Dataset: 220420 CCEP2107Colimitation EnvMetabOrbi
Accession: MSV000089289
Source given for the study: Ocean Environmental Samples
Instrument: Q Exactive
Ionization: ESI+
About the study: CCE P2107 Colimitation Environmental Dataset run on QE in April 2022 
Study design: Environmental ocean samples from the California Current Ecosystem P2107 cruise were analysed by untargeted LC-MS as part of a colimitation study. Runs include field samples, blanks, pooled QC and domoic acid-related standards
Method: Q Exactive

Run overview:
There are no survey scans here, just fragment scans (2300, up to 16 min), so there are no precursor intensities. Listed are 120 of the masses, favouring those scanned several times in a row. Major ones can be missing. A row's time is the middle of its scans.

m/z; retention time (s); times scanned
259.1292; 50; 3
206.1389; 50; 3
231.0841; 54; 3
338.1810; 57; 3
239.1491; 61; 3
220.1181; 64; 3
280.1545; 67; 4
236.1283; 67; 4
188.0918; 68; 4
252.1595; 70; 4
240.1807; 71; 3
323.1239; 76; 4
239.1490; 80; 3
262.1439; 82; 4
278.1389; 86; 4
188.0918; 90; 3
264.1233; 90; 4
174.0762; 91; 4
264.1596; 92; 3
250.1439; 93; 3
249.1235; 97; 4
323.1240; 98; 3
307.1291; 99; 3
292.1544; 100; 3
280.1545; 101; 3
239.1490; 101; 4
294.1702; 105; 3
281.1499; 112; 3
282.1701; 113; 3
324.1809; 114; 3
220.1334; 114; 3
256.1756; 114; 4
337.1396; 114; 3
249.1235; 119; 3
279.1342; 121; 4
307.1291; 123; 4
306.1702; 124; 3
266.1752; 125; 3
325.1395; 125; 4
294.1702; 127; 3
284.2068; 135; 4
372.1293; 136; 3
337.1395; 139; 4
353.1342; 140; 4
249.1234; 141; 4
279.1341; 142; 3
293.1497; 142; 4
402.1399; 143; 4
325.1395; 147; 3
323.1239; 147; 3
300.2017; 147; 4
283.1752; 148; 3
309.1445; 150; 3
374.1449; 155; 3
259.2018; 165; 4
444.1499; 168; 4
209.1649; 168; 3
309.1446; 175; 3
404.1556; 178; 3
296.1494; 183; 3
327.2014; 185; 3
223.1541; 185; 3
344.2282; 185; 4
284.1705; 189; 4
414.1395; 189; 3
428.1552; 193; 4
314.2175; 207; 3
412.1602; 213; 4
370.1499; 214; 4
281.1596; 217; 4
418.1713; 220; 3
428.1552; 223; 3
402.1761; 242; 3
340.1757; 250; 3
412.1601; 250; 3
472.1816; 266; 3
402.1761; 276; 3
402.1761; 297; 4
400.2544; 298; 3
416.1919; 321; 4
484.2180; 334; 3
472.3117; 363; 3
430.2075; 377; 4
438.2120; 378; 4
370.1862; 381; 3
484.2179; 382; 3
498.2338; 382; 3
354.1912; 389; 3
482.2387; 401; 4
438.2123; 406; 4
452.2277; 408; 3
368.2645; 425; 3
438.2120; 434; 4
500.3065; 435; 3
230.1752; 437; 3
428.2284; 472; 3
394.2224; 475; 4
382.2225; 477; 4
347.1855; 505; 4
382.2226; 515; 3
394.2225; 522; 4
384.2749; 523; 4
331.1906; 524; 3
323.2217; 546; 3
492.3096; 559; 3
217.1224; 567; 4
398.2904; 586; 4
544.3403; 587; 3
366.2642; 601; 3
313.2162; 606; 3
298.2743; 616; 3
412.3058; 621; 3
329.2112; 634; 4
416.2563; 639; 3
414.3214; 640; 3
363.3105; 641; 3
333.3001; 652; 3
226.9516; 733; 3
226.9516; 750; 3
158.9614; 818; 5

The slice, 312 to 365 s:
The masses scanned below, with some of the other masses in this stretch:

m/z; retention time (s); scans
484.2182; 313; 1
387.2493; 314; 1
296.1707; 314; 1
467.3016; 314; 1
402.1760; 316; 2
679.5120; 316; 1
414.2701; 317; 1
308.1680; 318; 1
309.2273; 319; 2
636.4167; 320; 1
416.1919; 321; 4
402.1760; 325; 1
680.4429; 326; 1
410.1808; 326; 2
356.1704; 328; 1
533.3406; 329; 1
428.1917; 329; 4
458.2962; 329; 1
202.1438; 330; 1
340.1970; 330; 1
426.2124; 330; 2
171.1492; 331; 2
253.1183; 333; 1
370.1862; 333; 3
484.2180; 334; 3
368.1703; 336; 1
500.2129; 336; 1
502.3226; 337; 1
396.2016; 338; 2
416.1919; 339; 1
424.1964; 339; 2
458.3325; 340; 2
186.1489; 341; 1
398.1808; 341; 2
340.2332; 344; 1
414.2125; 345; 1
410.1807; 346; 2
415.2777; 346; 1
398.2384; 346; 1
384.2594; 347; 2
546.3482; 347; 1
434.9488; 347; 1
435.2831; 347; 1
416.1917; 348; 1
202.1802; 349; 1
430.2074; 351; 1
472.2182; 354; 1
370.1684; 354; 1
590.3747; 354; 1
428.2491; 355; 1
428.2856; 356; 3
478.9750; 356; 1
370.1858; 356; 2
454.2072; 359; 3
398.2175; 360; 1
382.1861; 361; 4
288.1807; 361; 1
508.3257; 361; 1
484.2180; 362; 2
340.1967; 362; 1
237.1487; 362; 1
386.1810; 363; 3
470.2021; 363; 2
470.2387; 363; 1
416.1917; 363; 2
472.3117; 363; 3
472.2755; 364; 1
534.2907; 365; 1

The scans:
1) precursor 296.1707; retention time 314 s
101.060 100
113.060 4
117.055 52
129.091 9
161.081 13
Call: The ion is C12H26NO7+. Confidence 0.94.
Peak formulas, by exact mass:
  101.060 C5H9O2+
  113.060 C6H9O2+
  117.055 C5H9O3+
  129.091 C7H13O2+
  161.081 C7H13O4+

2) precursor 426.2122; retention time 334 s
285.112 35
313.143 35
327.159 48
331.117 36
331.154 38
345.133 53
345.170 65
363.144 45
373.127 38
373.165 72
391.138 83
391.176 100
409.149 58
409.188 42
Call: Ion C21H32NO8+, likely [M+NH4]+ of C21H28O8; structure open. Confidence 0.97.
Peak formulas, by exact mass:
  313.143 C19H21O4+
  327.159 C20H23O4+
  331.117 C18H19O6+
  331.154 C19H23O5+
  345.133 C19H21O6+
  345.170 C20H25O5+
  363.144 C19H23O7+
  373.165 C21H25O6+ (loss of 2 H2O + NH3)
  391.176 C21H27O7+ (loss of H2O + NH3)

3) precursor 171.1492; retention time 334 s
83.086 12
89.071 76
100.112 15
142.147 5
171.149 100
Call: Ion C9H19N2O+, likely [M+H]+ of C9H18N2O; structure open. Confidence 0.91.
Candidates for C9H18N2O [M+H]+, with the chance of each:
  2-amino-N-cyclohexylpropanamide, CC(N)C(=O)NC1CCCCC1: 0.08
  2-(methylamino)-N-(1-methylcyclopentyl)acetamide, CNCC(=O)NC1(C)CCCC1: 0.04
  1-Cyclohexyl-3-ethylurea, CCNC(=O)NC1CCCCC1: 0.04
  none of these: 0.84
Peak formulas, by exact mass:
  83.086 C6H11+ (loss of C3H8N2O)
  89.071 C3H9N2O+ (loss of C6H10)
  100.112 C6H14N+ (loss of C3H5NO)
  171.149 C9H19N2O+ (precursor)

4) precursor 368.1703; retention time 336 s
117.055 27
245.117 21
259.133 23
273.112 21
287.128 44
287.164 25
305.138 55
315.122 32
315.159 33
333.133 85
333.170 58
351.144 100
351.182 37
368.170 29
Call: Ion C18H26NO7+, likely [M+NH4]+ of C18H22O7; structure open. Confidence 0.96.
Peak formulas, by exact mass:
  117.055 C5H9O3+
  245.117 C15H17O3+
  259.133 C16H19O3+
  273.112 C16H17O4+
  287.128 C17H19O4+
  305.138 C17H21O5+ (loss of CH5NO2)
  315.122 C18H19O5+ (loss of 2 H2O + NH3)
  333.133 C18H21O6+ (loss of H2O + NH3)
  351.144 C18H23O7+ (loss of NH3)
  368.170 C18H26NO7+ (precursor)

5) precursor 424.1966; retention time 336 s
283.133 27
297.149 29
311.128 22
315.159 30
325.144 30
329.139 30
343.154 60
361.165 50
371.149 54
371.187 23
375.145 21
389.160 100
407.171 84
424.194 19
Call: Ion C21H30NO8+, likely [M+NH4]+ of C21H26O8; structure open. Confidence 0.95.
Peak formulas, by exact mass:
  283.133 C18H19O3+
  297.149 C19H21O3+
  311.128 C19H19O4+
  315.159 C19H23O4+
  325.144 C20H21O4+
  329.139 C19H21O5+
  343.154 C20H23O5+
  361.165 C20H25O6+ (loss of CH5NO2)
  371.149 C21H23O6+ (loss of 2 H2O + NH3)
  375.145 C20H23O7+
  389.160 C21H25O7+ (loss of H2O + NH3)
  407.171 C21H27O8+ (loss of NH3)
  424.194 C21H30NO8+ (precursor)

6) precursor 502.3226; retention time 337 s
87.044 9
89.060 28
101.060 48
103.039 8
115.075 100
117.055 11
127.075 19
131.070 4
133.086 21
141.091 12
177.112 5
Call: Ion C22H48NO11+, likely [M+NH4]+ of C22H44O11; structure open. Confidence 0.98.
Peak formulas, by exact mass:
  87.044 C4H7O2+
  89.060 C4H9O2+
  101.060 C5H9O2+
  103.039 C4H7O3+
  115.075 C6H11O2+
  117.055 C5H9O3+
  127.075 C7H11O2+
  131.070 C6H11O3+
  133.086 C6H13O3+
  141.091 C8H13O2+
  177.112 C8H17O4+

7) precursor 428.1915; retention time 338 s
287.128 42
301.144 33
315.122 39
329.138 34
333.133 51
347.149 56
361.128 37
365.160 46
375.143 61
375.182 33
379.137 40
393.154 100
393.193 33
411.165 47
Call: Ion C20H30NO9+, likely [M+NH4]+ of C20H26O9; structure open. Confidence 0.98.
Peak formulas, by exact mass:
  287.128 C17H19O4+
  301.144 C18H21O4+
  315.122 C18H19O5+
  329.138 C19H21O5+
  333.133 C18H21O6+
  347.149 C19H23O6+
  361.128 C19H21O7+
  365.160 C19H25O7+ (loss of CH5NO2)
  375.143 C20H23O7+ (loss of 2 H2O + NH3)
  393.154 C20H25O8+ (loss of H2O + NH3)
  411.165 C20H27O9+ (loss of NH3)

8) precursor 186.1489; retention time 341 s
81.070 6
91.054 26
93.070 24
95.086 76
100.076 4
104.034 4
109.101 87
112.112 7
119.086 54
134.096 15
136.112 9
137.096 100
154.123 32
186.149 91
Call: The ion is C10H20NO2+. Confidence 1.00.
Peak formulas, by exact mass:
  81.070 C6H9+
  91.054 C7H7+
  93.070 C7H9+
  95.086 C7H11+ (loss of C3H9NO2)
  100.076 C5H10NO+ (loss of C5H10O)
  109.101 C8H13+ (loss of C2H7NO2)
  112.112 C7H14N+ (loss of C3H6O2)
  119.086 C9H11+
  134.096 C9H12N+
  136.112 C9H14N+
  137.096 C9H13O+
  154.123 C9H16NO+ (loss of CH4O)
  186.149 C10H20NO2+ (precursor)

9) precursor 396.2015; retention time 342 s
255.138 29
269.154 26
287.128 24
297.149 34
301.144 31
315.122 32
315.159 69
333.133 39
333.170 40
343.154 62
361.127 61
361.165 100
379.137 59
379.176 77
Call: Ion C20H30NO7+, likely [M+NH4]+ of C20H26O7; structure open. Confidence 0.96.
Peak formulas, by exact mass:
  255.138 C17H19O2+
  269.154 C18H21O2+
  287.128 C17H19O4+
  297.149 C19H21O3+
  301.144 C18H21O4+
  315.122 C18H19O5+
  315.159 C19H23O4+
  333.133 C18H21O6+
  333.170 C19H25O5+ (loss of CH5NO2)
  343.154 C20H23O5+ (loss of 2 H2O + NH3)
  361.165 C20H25O6+ (loss of H2O + NH3)
  379.176 C20H27O7+ (loss of NH3)

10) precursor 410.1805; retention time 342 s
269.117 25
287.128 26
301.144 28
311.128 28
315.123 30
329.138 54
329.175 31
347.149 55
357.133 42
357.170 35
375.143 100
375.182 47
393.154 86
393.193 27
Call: Ion C20H28NO8+, likely [M+NH4]+ of C20H24O8; structure open. Confidence 0.96.
Peak formulas, by exact mass:
  269.117 C17H17O3+
  287.128 C17H19O4+
  301.144 C18H21O4+
  311.128 C19H19O4+
  315.123 C18H19O5+
  329.138 C19H21O5+
  347.149 C19H23O6+ (loss of CH5NO2)
  357.133 C20H21O6+ (loss of 2 H2O + NH3)
  375.143 C20H23O7+ (loss of H2O + NH3)
  393.154 C20H25O8+ (loss of NH3)

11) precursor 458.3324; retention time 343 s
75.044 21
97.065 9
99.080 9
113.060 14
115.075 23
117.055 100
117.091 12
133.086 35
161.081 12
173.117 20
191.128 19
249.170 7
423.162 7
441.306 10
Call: Ion C21H48NO9+, likely [M+NH4]+ of C21H44O9; structure open. Confidence 0.99.
Peak formulas, by exact mass:
  75.044 C3H7O2+
  97.065 C6H9O+
  99.080 C6H11O+
  113.060 C6H9O2+
  115.075 C6H11O2+
  117.055 C5H9O3+
  117.091 C6H13O2+
  133.086 C6H13O3+
  161.081 C7H13O4+
  173.117 C9H17O3+
  191.128 C9H19O4+
  249.170 C12H25O5+
  441.306 C21H45O9+ (loss of NH3)

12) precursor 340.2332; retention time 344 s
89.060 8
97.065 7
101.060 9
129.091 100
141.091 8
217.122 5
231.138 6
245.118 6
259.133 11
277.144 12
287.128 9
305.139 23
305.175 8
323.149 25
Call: Ion C15H34NO7+, likely [M+NH4]+ of C15H30O7; structure open. Confidence 0.98.
Peak formulas, by exact mass:
  89.060 C4H9O2+
  97.065 C6H9O+
  101.060 C5H9O2+
  129.091 C7H13O2+
  141.091 C8H13O2+

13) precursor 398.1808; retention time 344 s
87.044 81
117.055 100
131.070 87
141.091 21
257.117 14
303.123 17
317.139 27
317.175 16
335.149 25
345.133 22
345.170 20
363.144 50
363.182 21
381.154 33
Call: Ion C19H28NO8+, likely [M+NH4]+ of C19H24O8; structure open. Confidence 0.95.
Peak formulas, by exact mass:
  87.044 C4H7O2+
  117.055 C5H9O3+
  131.070 C6H11O3+
  141.091 C8H13O2+
  257.117 C16H17O3+
  303.123 C17H19O5+
  317.139 C18H21O5+
  335.149 C18H23O6+ (loss of CH5NO2)
  345.133 C19H21O6+ (loss of 2 H2O + NH3)
  363.144 C19H23O7+ (loss of H2O + NH3)
  381.154 C19H25O8+ (loss of NH3)

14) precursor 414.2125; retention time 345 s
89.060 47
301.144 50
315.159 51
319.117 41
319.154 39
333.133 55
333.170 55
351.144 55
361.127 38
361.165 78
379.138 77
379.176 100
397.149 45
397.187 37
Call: Ion C20H32NO8+, likely [M+NH4]+ of C20H28O8; structure open. Confidence 0.98.
Peak formulas, by exact mass:
  89.060 C4H9O2+
  301.144 C18H21O4+
  315.159 C19H23O4+
  319.117 C17H19O6+
  319.154 C18H23O5+
  333.133 C18H21O6+
  333.170 C19H25O5+
  351.144 C18H23O7+
  361.165 C20H25O6+ (loss of 2 H2O + NH3)
  379.176 C20H27O7+ (loss of H2O + NH3)
  397.187 C20H29O8+ (loss of NH3)

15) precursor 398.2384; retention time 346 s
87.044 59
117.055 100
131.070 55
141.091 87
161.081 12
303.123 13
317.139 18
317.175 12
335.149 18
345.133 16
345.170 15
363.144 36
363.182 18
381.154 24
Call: Ion C17H36NO9+, likely [M+NH4]+ of C17H32O9; structure open. Confidence 0.94. Likely class: Carboxylic acids and derivatives.
Peak formulas, by exact mass:
  87.044 C4H7O2+
  117.055 C5H9O3+
  131.070 C6H11O3+
  141.091 C8H13O2+
  161.081 C7H13O4+

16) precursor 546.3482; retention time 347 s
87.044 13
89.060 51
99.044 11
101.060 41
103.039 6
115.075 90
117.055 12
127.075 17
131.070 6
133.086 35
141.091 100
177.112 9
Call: Ion C24H52NO12+, likely [M+NH4]+ of C24H48O12; structure open. Confidence 0.93.
Peak formulas, by exact mass:
  87.044 C4H7O2+
  89.060 C4H9O2+
  99.044 C5H7O2+
  101.060 C5H9O2+
  103.039 C4H7O3+
  115.075 C6H11O2+
  117.055 C5H9O3+
  127.075 C7H11O2+
  131.070 C6H11O3+
  133.086 C6H13O3+
  141.091 C8H13O2+
  177.112 C8H17O4+

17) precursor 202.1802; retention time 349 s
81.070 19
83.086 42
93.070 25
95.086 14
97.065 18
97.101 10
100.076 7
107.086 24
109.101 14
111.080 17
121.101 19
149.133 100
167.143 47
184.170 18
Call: The ion is C11H24NO2+. Confidence 1.00.
Peak formulas, by exact mass:
  81.070 C6H9+
  83.086 C6H11+
  93.070 C7H9+
  95.086 C7H11+
  97.065 C6H9O+
  97.101 C7H13+
  100.076 C5H10NO+
  107.086 C8H11+
  109.101 C8H13+
  111.080 C7H11O+
  121.101 C9H13+
  149.133 C11H17+ (loss of 2 H2O + NH3)
  167.143 C11H19O+ (loss of H2O + NH3)
  184.170 C11H22NO+ (loss of H2O)

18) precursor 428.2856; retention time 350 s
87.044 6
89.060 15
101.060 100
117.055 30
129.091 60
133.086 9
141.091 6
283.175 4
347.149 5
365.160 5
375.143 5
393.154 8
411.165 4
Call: Ion C19H42NO9+, likely [M+NH4]+ of C19H38O9; structure open. Confidence 0.96.
Peak formulas, by exact mass:
  87.044 C4H7O2+
  89.060 C4H9O2+
  101.060 C5H9O2+
  117.055 C5H9O3+
  129.091 C7H13O2+
  133.086 C6H13O3+
  141.091 C8H13O2+
  283.175 C12H27O7+

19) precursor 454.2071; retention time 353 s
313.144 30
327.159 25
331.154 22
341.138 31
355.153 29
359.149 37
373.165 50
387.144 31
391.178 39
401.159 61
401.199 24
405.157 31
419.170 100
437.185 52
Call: Ion C22H32NO9+, likely [M+NH4]+ of C22H28O9; structure open. Confidence 0.97.
Peak formulas, by exact mass:
  313.144 C19H21O4+
  327.159 C20H23O4+
  331.154 C19H23O5+
  341.138 C20H21O5+
  355.153 C21H23O5+
  359.149 C20H23O6+
  373.165 C21H25O6+
  387.144 C21H23O7+
  401.159 C22H25O7+ (loss of 2 H2O + NH3)
  419.170 C22H27O8+ (loss of H2O + NH3)

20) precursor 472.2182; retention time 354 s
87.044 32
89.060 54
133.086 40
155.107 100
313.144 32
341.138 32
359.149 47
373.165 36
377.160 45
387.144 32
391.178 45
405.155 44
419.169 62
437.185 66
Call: The ion is C22H34NO10+. Confidence 0.99.
Peak formulas, by exact mass:
  87.044 C4H7O2+
  89.060 C4H9O2+
  133.086 C6H13O3+
  155.107 C9H15O2+
  313.144 C19H21O4+
  341.138 C20H21O5+
  359.149 C20H23O6+
  373.165 C21H25O6+
  377.160 C20H25O7+
  387.144 C21H23O7+
  405.155 C21H25O8+

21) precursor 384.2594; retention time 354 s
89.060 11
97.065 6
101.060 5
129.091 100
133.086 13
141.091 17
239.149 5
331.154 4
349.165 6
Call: Ion C17H38NO8+, likely [M+NH4]+ of C17H34O8; structure open. Confidence 1.00.
Peak formulas, by exact mass:
  89.060 C4H9O2+
  97.065 C6H9O+
  101.060 C5H9O2+
  129.091 C7H13O2+
  133.086 C6H13O3+
  141.091 C8H13O2+
  239.149 C10H23O6+

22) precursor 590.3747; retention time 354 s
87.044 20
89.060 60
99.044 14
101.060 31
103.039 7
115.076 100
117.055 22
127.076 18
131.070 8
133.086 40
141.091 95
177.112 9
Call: Ion C26H56NO13+, likely [M+NH4]+ of C26H52O13; structure open. Confidence 0.98.
Peak formulas, by exact mass:
  87.044 C4H7O2+
  89.060 C4H9O2+
  99.044 C5H7O2+
  101.060 C5H9O2+
  103.039 C4H7O3+
  115.076 C6H11O2+
  117.055 C5H9O3+
  127.076 C7H11O2+
  131.070 C6H11O3+
  133.086 C6H13O3+
  141.091 C8H13O2+
  177.112 C8H17O4+

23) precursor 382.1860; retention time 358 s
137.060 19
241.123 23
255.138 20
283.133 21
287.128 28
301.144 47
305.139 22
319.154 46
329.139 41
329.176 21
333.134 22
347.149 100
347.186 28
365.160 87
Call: Ion C19H28NO7+, likely [M+NH4]+ of C19H24O7; structure open. Confidence 0.97.
Peak formulas, by exact mass:
  137.060 C8H9O2+
  241.123 C16H17O2+
  255.138 C17H19O2+
  283.133 C18H19O3+
  287.128 C17H19O4+
  301.144 C18H21O4+
  305.139 C17H21O5+ (loss of C2H7NO2)
  319.154 C18H23O5+ (loss of CH5NO2)
  329.139 C19H21O5+ (loss of 2 H2O + NH3)
  333.134 C18H21O6+
  347.149 C19H23O6+ (loss of H2O + NH3)
  365.160 C19H25O7+ (loss of NH3)

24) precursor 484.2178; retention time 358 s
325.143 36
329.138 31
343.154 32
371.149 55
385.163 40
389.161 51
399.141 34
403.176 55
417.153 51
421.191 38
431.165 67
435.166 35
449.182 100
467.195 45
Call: Ion C23H34NO10+, likely [M+NH4]+ of C23H30O10; structure open. Confidence 0.95.
Peak formulas, by exact mass:
  325.143 C20H21O4+
  343.154 C20H23O5+
  371.149 C21H23O6+
  403.176 C22H27O7+
  435.166 C22H27O9+
  449.182 C23H29O9+ (loss of H2O + NH3)

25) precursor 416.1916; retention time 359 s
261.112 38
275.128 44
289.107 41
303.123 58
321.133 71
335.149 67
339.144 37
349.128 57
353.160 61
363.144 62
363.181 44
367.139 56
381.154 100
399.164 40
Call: Ion C19H30NO9+, likely [M+NH4]+ of C19H26O9; structure open. Confidence 0.94.
Peak formulas, by exact mass:
  275.128 C16H19O4+
  289.107 C16H17O5+
  303.123 C17H19O5+
  321.133 C17H21O6+
  335.149 C18H23O6+
  339.144 C17H23O7+ (loss of C2H7NO2)
  349.128 C18H21O7+
  353.160 C18H25O7+ (loss of CH5NO2)
  363.144 C19H23O7+ (loss of 2 H2O + NH3)
  367.139 C18H23O8+
  381.154 C19H25O8+ (loss of H2O + NH3)

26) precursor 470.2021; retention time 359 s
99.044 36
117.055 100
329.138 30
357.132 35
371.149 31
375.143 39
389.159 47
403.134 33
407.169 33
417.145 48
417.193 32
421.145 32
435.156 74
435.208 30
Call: Ion C22H32NO10+, likely [M+NH4]+ of C22H28O10; structure open. Confidence 0.96.
Peak formulas, by exact mass:
  99.044 C5H7O2+
  117.055 C5H9O3+
  329.138 C19H21O5+
  371.149 C21H23O6+
  375.143 C20H23O7+
  407.169 C21H27O8+ (loss of CH5NO2)

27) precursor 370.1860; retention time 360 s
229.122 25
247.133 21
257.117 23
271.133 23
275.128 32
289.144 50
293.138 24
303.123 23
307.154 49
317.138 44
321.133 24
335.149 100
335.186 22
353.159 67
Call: Ion C18H28NO7+, likely [M+NH4]+ of C18H24O7; structure open. Confidence 0.96.
Peak formulas, by exact mass:
  229.122 C15H17O2+
  247.133 C15H19O3+
  257.117 C16H17O3+
  271.133 C17H19O3+
  275.128 C16H19O4+
  289.144 C17H21O4+
  293.138 C16H21O5+ (loss of C2H7NO2)
  303.123 C17H19O5+
  307.154 C17H23O5+ (loss of CH5NO2)
  317.138 C18H21O5+ (loss of 2 H2O + NH3)
  321.133 C17H21O6+
  335.149 C18H23O6+ (loss of H2O + NH3)
  353.159 C18H25O7+ (loss of NH3)

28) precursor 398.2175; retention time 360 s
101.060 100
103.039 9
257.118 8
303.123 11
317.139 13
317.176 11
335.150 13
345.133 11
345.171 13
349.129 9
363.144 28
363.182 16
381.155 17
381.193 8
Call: Ion C20H32NO7+, likely [M+NH4]+ of C20H28O7; structure open. Confidence 0.93.
Peak formulas, by exact mass:
  101.060 C5H9O2+
  103.039 C4H7O3+
  303.123 C17H19O5+
  317.139 C18H21O5+
  317.176 C19H25O4+
  335.150 C18H23O6+
  345.171 C20H25O5+ (loss of 2 H2O + NH3)

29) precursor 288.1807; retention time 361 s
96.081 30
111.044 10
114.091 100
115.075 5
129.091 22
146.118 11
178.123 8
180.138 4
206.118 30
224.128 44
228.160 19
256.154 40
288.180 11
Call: The ion is C14H26NO5+. Confidence 1.00. Likely class: Fatty Acyls.
Peak formulas, by exact mass:
  96.081 C6H10N+
  111.044 C6H7O2+
  114.091 C6H12NO+
  115.075 C6H11O2+
  129.091 C7H13O2+
  146.118 C7H16NO2+
  178.123 C11H16NO+
  180.138 C11H18NO+
  206.118 C12H16NO2+
  224.128 C12H18NO3+
  228.160 C12H22NO3+ (loss of C2H4O2)
  256.154 C13H22NO4+ (loss of CH4O)
  288.180 C14H26NO5+ (precursor)

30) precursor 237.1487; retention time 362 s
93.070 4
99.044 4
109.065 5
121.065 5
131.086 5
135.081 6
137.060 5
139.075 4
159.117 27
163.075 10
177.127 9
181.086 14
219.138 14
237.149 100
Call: Ion C14H21O3+, likely [M+H]+ of C14H20O3; structure open. Confidence 0.90.
Peak formulas, by exact mass:
  93.070 C7H9+
  99.044 C5H7O2+
  109.065 C7H9O+
  121.065 C8H9O+
  131.086 C10H11+
  135.081 C9H11O+
  137.060 C8H9O2+
  139.075 C8H11O2+ (loss of C6H10O)
  159.117 C12H15+ (loss of C2H6O3)
  163.075 C10H11O2+ (loss of C4H10O)
  177.127 C12H17O+ (loss of C2H4O2)
  181.086 C10H13O3+ (loss of C4H8)
  219.138 C14H19O2+ (loss of H2O)
  237.149 C14H21O3+ (precursor)

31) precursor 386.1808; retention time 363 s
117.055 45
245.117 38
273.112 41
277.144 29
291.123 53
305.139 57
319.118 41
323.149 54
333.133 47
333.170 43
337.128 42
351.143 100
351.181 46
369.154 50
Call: Ion C18H28NO8+, likely [M+NH4]+ of C18H24O8; structure open. Confidence 0.99.
Peak formulas, by exact mass:
  117.055 C5H9O3+
  245.117 C15H17O3+
  273.112 C16H17O4+
  277.144 C16H21O4+
  291.123 C16H19O5+
  305.139 C17H21O5+
  319.118 C17H19O6+
  323.149 C17H23O6+ (loss of CH5NO2)
  333.133 C18H21O6+ (loss of 2 H2O + NH3)
  337.128 C17H21O7+
  351.143 C18H23O7+ (loss of H2O + NH3)
  369.154 C18H25O8+ (loss of NH3)

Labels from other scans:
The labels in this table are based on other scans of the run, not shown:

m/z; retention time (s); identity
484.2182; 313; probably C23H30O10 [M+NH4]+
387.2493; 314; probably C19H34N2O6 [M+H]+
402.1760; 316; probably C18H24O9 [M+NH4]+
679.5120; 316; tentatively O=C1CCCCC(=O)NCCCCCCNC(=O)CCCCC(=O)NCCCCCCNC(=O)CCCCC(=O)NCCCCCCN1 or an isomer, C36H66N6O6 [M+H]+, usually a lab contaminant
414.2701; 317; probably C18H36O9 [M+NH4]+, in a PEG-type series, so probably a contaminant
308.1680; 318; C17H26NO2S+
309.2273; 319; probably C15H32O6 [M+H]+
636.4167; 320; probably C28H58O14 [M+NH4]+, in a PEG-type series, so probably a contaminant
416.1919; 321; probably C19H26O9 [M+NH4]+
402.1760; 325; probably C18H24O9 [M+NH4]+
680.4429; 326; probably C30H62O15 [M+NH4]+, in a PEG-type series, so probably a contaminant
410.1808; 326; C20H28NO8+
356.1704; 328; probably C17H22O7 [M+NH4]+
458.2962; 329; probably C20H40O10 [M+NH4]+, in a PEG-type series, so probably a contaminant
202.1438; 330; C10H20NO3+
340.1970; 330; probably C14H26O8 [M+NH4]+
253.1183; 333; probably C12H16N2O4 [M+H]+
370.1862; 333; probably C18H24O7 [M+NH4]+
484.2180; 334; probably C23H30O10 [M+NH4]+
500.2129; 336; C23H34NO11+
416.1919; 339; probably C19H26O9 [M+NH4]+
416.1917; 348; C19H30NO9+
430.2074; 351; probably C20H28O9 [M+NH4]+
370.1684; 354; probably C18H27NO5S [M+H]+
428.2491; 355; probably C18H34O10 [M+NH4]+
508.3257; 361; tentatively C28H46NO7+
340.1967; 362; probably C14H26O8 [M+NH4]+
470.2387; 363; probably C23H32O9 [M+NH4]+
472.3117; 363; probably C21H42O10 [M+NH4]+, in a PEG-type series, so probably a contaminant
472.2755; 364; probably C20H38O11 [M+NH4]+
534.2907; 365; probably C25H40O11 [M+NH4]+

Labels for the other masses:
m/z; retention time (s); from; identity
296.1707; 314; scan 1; C12H26NO7+
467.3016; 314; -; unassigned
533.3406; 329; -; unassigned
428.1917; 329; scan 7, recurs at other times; probably C20H26O9 [M+NH4]+ (perhaps background, or a peak's tail)
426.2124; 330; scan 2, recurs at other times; probably C21H28O8 [M+NH4]+ (perhaps background, or a peak's tail)
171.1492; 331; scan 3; probably C9H18N2O [M+H]+
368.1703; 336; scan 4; probably C18H22O7 [M+NH4]+
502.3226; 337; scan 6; probably C22H44O11 [M+NH4]+, in a PEG-type series, so probably a contaminant
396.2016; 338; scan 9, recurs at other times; probably C20H26O7 [M+NH4]+ (perhaps background, or a peak's tail)
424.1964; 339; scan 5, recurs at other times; probably C21H26O8 [M+NH4]+ (perhaps background, or a peak's tail)
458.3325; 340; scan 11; probably C21H44O9 [M+NH4]+
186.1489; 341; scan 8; C10H20NO2+
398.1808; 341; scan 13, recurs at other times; probably C19H24O8 [M+NH4]+ (perhaps background, or a peak's tail)
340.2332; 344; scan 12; probably C15H30O7 [M+NH4]+, in a PEG-type series, so probably a contaminant
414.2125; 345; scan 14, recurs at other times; probably C20H28O8 [M+NH4]+ (perhaps background, or a peak's tail)
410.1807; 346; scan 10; probably C20H24O8 [M+NH4]+
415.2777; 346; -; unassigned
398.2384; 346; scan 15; probably C17H32O9 [M+NH4]+
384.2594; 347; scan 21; probably C17H34O8 [M+NH4]+, in a PEG-type series, so probably a contaminant
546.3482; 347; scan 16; probably C24H48O12 [M+NH4]+, in a PEG-type series, so probably a contaminant
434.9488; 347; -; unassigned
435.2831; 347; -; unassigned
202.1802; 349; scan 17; C11H24NO2+
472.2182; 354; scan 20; C22H34NO10+
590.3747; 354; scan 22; probably C26H52O13 [M+NH4]+, in a PEG-type series, so probably a contaminant
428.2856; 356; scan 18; probably C19H38O9 [M+NH4]+, in a PEG-type series, so probably a contaminant
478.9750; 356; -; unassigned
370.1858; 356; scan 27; probably C18H24O7 [M+NH4]+
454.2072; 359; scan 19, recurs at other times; probably C22H28O9 [M+NH4]+ (perhaps background, or a peak's tail)
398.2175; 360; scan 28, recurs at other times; probably C20H28O7 [M+NH4]+ (perhaps background, or a peak's tail)
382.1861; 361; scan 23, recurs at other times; probably C19H24O7 [M+NH4]+ (perhaps background, or a peak's tail)
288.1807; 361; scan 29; C14H26NO5+
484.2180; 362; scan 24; probably C23H30O10 [M+NH4]+
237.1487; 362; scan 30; probably C14H20O3 [M+H]+
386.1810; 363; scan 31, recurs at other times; probably C18H24O8 [M+NH4]+ (perhaps background, or a peak's tail)
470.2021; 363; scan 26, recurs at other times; probably C22H28O10 [M+NH4]+ (perhaps background, or a peak's tail)
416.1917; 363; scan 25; probably C19H26O9 [M+NH4]+